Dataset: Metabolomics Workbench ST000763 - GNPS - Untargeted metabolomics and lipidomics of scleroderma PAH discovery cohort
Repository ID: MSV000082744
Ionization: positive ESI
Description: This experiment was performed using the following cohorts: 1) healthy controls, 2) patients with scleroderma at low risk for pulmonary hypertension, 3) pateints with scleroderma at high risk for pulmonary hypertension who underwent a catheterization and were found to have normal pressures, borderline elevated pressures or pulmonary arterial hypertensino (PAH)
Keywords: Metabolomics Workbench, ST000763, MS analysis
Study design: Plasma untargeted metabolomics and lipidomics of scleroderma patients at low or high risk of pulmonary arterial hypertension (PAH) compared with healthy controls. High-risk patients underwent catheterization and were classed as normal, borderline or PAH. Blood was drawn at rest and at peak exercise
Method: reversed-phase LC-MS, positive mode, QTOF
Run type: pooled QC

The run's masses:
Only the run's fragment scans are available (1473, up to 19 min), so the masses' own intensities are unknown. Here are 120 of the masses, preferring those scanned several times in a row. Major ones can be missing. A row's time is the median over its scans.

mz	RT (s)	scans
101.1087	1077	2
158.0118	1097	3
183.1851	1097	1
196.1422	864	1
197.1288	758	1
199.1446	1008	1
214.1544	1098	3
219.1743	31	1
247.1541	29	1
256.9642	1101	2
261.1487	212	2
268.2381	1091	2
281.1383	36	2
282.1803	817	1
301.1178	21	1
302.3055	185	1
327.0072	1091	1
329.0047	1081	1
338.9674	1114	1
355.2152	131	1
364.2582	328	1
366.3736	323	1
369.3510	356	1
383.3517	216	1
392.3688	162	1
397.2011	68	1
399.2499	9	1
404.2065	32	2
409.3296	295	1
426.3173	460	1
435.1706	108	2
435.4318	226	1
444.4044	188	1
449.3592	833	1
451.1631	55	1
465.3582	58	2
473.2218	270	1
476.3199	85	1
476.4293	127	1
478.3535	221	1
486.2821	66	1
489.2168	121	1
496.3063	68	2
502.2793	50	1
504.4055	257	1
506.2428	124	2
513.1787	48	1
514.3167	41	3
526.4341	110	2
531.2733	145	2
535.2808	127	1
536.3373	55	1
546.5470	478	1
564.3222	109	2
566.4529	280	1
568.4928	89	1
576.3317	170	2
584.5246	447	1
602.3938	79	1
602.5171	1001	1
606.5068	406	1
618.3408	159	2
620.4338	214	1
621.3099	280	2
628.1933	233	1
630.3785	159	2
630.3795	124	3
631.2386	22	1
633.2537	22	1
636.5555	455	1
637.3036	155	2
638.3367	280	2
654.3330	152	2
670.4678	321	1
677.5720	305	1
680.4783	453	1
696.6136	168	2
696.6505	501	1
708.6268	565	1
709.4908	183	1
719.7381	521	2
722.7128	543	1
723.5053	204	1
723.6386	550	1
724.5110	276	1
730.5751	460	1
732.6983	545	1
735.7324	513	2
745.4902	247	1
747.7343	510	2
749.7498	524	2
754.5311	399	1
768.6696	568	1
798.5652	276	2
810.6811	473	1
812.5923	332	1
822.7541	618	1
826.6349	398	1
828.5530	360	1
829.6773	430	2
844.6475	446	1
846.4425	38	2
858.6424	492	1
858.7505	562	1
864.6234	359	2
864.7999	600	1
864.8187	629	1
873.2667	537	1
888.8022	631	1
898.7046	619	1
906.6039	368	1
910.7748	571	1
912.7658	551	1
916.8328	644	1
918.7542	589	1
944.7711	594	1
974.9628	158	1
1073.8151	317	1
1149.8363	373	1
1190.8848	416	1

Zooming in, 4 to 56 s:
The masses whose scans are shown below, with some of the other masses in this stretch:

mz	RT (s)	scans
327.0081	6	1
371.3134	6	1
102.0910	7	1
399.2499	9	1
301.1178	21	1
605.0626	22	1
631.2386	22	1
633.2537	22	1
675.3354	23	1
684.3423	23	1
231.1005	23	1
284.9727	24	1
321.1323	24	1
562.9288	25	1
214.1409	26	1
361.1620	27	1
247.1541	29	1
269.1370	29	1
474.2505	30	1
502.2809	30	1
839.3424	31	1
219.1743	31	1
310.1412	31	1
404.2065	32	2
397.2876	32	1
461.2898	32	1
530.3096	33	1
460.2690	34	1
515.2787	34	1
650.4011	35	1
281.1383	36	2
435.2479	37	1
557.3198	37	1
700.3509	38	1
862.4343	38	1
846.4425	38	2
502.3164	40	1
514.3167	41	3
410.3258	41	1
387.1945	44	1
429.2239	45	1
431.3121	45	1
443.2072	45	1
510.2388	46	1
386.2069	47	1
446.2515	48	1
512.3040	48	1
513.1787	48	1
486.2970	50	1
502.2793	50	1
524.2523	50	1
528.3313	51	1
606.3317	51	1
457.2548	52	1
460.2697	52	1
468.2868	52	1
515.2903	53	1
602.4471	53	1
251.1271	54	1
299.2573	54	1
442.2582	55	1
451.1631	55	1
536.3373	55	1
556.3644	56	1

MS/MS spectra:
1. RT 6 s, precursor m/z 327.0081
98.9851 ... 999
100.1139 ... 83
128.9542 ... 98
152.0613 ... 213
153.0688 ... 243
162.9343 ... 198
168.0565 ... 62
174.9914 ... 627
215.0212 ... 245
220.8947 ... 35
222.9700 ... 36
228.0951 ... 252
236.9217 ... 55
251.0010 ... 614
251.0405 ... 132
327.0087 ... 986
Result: C9H19Cl3O4P+; most likely C9H18Cl3O4P as [M+H]+. No structure assigned.

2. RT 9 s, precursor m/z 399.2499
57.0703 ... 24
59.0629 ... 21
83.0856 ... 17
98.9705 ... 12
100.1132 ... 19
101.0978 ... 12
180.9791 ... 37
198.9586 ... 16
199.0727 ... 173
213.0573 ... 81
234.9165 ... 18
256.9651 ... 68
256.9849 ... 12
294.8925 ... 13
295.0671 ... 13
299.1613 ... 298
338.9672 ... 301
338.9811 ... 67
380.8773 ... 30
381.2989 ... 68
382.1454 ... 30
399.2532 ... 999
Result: Composition C18H40O7P+; not identified further.

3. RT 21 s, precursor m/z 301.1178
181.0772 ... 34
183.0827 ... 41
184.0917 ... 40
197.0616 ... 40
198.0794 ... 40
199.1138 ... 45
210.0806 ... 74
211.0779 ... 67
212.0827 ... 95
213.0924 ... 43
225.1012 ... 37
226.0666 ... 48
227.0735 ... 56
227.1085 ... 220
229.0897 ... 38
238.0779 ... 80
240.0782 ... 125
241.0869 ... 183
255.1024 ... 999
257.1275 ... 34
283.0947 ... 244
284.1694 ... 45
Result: Composition C16H17N2O4+; not identified further. A better scan would help confirm this.

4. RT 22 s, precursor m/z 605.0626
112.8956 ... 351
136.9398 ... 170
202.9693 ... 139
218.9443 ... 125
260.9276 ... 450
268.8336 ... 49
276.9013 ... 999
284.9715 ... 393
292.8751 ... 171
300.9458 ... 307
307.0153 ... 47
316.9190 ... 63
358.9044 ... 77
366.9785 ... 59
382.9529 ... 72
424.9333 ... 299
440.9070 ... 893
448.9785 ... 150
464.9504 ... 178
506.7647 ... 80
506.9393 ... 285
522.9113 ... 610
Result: Likely inorganic or metal-containing ion.

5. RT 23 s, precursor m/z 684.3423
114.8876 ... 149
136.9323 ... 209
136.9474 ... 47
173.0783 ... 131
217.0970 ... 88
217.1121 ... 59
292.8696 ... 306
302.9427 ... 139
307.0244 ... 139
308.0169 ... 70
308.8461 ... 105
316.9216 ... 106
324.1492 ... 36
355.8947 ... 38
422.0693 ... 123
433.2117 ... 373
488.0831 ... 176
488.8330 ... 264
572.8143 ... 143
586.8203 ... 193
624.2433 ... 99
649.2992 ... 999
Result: Composition C30H54NO16+; not identified further. A better scan would help confirm this.

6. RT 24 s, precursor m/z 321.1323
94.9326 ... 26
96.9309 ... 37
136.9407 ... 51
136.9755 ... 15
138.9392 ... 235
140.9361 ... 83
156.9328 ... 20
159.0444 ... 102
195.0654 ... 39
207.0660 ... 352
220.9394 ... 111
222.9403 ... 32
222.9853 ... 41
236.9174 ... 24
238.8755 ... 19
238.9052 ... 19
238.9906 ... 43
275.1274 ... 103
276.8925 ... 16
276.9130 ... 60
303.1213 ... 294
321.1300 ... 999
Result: Losses from the precursor: H2O to 303.1213, CH2O2 to 275.1274.

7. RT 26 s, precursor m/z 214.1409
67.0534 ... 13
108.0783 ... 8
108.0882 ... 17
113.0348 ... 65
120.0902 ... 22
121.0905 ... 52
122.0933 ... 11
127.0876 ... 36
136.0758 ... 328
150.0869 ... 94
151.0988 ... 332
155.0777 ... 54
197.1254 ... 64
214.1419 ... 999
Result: Composition C9H21NNaO3+; not identified further. This ion alone may not settle the call.

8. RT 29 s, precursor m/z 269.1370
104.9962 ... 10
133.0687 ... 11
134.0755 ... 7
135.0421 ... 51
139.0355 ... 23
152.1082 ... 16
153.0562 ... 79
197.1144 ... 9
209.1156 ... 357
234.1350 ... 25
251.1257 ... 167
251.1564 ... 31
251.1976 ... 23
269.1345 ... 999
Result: Losses from the precursor: H2O to 251.1257, C2H4O2 to 209.1156.

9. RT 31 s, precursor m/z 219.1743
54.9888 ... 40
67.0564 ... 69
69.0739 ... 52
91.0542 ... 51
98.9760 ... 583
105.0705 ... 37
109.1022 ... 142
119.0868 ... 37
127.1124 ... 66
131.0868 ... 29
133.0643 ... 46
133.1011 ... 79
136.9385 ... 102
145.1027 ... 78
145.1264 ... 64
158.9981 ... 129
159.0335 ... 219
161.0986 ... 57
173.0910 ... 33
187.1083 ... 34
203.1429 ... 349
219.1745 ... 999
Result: C15H23O+; most likely C15H22O as [M+H]+. No structure assigned.

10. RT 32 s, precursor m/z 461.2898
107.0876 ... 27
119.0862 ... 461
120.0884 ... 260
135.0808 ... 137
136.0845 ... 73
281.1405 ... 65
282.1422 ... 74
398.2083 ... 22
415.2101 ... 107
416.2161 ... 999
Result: Small ions: 135.0808 C9H11O+, 119.0862 C9H11+.

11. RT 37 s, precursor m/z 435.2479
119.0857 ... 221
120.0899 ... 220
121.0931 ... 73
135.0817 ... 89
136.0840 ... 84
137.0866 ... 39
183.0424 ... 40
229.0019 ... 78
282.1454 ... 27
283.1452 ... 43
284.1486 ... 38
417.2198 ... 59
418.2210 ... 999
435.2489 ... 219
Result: Losses from the precursor: NH3 to 418.2210. Small ions: 119.0857 C9H11+.

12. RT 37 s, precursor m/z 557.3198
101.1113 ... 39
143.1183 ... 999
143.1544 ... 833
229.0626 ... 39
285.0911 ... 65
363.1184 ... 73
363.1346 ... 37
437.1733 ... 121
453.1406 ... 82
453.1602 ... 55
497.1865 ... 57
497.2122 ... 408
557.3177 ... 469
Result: Small ions: 143.1544 C8H19N2+, 143.1183 C7H15N2O+.

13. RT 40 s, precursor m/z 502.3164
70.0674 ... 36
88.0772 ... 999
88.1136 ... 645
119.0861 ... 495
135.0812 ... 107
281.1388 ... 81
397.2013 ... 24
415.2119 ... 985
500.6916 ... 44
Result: Small ions: 135.0812 C9H11O+, 119.0861 C9H11+.

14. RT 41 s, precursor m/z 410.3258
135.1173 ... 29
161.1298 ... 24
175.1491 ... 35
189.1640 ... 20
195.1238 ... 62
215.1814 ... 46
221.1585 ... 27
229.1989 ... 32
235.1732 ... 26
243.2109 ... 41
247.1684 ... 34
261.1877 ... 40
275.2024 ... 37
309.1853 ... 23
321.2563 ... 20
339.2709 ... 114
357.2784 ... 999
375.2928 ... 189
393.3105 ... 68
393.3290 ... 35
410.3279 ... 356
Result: Likely Deoxycholic acid, CC(CCC(=O)O)C1CCC2C3CCC4CC(O)CCC4(C)C3CC(O)C12C or a close isomer (C24H40O4, [M+NH4]+). Class: Steroids and steroid derivatives. A better scan would help confirm this.
Candidates for C24H40O4 [M+NH4]+, with the chance of each: 30% Deoxycholic acid, CC(CCC(=O)O)C1CCC2C3CCC4CC(O)CCC4(C)C3CC(O)C12C | 6% ChenoDeoxyCholic acid, CC(CCC(=O)O)C1CCC2C3C(O)CC4CC(O)CCC4(C)C3CCC12C | 6% Hyodeoxycholic acid, CC(CCC(=O)O)C1CCC2C3CC(O)C4CC(O)CCC4(C)C3CCC12C | 4% CC(CCC(=O)O)C1CCC2C3CCC4CC(O)CCC4(C)C3C(O)CC12C | 3% 1beta,3alpha-Dihydroxy-5beta-cholan-24-oic Acid, CC(CCC(=O)O)C1CCC2C3CCC4CC(O)CC(O)C4(C)C3CCC12C | 51% none of these
Peaks: 357.2784: C24H37O2+ loss of 2 H2O + NH3 | 410.3279: precursor

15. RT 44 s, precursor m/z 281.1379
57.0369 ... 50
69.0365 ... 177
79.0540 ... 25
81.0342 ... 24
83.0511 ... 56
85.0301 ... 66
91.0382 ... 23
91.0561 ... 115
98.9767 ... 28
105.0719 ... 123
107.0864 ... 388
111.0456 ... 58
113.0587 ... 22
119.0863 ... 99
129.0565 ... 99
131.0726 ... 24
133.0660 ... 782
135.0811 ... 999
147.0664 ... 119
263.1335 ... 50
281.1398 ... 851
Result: Losses from the precursor: C6H10O4 to 135.0811. Small ions: 135.0811 C9H11O+, 119.0863 C9H11+, 107.0864 C8H11+.

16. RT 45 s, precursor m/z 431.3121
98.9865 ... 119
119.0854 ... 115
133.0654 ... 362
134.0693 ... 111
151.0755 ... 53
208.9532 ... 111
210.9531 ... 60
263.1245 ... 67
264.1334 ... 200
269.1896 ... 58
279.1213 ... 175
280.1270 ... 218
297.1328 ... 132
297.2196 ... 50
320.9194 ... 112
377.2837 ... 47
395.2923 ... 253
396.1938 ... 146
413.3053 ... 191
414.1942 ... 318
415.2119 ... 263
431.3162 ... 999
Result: Losses from the precursor: 2 H2O to 395.2923. Small ions: 119.0854 C9H11+.

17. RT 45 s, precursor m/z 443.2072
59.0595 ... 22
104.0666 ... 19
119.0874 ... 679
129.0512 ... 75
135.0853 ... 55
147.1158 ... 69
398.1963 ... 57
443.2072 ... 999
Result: Best ion formula, uncertain: C25H31O7+. This ion alone may not settle the call.

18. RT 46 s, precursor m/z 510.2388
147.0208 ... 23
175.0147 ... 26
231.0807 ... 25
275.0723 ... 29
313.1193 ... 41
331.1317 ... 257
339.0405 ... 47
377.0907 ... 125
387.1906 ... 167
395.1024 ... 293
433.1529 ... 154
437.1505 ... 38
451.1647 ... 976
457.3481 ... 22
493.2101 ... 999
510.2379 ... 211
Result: C22H42NO8P2+; most likely C22H38O8P2 as [M+NH4]+. No structure assigned. A better scan would help confirm this.
Peaks: 313.1193: C15H22O5P+ | 339.0405: C11H17O8P2+ loss of C11H25N | 395.1024: C15H25O8P2+ loss of C7H17N | 433.1529: C19H31O7P2+ | 451.1647: C19H33O8P2+ loss of C3H9N | 493.2101: C22H39O8P2+ loss of NH3 | 510.2379: precursor

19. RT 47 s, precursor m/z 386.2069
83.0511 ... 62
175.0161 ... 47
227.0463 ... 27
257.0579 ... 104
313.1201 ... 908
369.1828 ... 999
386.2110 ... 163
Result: Best ion formula, uncertain: C19H33NO5P+.
Peaks: 175.0161: C6H8O4P+ | 257.0579: C11H14O5P+ loss of C8H19N | 313.1201: C15H22O5P+ loss of C4H11N | 369.1828: C19H30O5P+ loss of NH3 | 386.2110: precursor

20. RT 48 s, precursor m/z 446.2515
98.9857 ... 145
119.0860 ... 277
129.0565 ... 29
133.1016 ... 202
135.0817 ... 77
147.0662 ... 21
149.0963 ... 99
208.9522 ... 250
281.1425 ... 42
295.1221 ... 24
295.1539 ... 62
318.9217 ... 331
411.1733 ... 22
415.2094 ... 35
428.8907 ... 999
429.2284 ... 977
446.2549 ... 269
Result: Small ions: 133.1016 C10H13+, 119.0860 C9H11+.

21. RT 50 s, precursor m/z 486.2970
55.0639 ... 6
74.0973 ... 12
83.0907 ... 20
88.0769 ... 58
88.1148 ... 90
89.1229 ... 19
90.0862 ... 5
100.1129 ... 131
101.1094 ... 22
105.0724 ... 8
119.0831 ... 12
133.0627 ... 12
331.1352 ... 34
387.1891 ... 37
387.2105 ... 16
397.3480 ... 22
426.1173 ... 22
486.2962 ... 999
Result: Small ions: 100.1129 C6H14N+, 74.0973 C4H12N+.

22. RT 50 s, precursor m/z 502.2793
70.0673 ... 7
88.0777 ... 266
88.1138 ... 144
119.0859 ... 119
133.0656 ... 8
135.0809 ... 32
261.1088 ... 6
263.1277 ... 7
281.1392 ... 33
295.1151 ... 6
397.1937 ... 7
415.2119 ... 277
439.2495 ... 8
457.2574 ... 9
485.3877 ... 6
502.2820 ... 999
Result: Small ions: 135.0809 C9H11O+, 119.0859 C9H11+.

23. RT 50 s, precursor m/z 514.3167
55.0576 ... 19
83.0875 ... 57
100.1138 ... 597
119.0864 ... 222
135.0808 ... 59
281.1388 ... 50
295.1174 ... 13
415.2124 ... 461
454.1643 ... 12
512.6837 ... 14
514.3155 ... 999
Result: Small ions: 135.0808 C9H11O+, 119.0864 C9H11+.

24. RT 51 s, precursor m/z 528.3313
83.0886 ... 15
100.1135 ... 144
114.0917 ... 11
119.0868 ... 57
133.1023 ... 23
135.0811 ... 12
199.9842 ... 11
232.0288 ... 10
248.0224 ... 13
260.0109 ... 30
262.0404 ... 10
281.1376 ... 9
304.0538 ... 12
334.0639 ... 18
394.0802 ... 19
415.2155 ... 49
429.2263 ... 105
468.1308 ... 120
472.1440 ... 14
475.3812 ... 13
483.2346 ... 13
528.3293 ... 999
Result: Small ions: 135.0811 C9H11O+, 114.0917 C6H12NO+.

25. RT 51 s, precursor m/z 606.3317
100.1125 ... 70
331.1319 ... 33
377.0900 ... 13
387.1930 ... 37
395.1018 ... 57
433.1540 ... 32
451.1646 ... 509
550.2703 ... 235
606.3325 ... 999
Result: Losses from the precursor: C4H8 to 550.2703. Small ions: 100.1125 C6H14N+. Candidate ion formulas, none certain: C29H52NO10S+ 0.25.

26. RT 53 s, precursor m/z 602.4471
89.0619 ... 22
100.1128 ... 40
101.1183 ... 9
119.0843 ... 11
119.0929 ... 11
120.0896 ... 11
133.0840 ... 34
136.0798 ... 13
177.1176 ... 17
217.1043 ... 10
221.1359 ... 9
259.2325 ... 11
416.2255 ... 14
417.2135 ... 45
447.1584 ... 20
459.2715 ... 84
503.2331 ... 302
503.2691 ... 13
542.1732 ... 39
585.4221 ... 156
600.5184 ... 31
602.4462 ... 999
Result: Best ion formula, uncertain: C29H64NO11+. A better scan would help confirm this.

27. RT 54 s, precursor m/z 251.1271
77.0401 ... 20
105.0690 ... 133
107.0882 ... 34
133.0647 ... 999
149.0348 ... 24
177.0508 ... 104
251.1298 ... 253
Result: C14H19O4+; most likely C14H18O4 as [M+H]+. No structure assigned. Class: Benzene and substituted derivatives.
Peaks: 105.0690: C8H9+ loss of C6H10O4 | 133.0647: C9H9O+ loss of C5H10O3 | 251.1298: precursor

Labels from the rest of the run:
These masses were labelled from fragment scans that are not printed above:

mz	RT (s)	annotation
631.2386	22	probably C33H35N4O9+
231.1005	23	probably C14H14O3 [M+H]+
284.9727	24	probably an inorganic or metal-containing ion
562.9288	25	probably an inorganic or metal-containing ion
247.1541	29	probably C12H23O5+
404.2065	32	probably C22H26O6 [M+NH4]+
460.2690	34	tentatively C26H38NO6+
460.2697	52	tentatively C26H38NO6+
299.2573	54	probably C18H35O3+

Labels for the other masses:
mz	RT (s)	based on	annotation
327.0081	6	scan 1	probably C9H18Cl3O4P [M+H]+
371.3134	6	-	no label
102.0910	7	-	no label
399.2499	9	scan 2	probably C18H40O7P+
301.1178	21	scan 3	probably C16H17N2O4+
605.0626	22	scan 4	probably an inorganic or metal-containing ion
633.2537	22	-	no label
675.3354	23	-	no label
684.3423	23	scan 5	probably C30H54NO16+
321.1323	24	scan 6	no label
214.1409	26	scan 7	probably C9H21NNaO3+
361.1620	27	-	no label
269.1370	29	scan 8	no label
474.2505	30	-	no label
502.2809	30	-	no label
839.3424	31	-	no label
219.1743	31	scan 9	probably C15H22O [M+H]+
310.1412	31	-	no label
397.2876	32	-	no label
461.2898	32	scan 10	no label
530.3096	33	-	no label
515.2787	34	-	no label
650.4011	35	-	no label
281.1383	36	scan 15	no label
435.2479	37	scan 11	no label
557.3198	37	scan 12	no label
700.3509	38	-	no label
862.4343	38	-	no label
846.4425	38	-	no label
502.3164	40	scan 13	no label
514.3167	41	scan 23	no label
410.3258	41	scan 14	likely Deoxycholic acid or an isomer, C24H40O4 [M+NH4]+
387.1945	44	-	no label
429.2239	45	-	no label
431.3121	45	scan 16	no label
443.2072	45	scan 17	tentatively C25H31O7+
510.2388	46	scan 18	probably C22H38O8P2 [M+NH4]+
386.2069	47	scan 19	tentatively C19H33NO5P+
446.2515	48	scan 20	no label
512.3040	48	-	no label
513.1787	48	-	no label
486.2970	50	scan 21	no label
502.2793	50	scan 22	no label
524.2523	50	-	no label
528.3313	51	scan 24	no label
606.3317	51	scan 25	no label
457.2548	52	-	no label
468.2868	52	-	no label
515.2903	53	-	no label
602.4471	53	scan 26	tentatively C29H64NO11+
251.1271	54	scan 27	probably C14H18O4 [M+H]+
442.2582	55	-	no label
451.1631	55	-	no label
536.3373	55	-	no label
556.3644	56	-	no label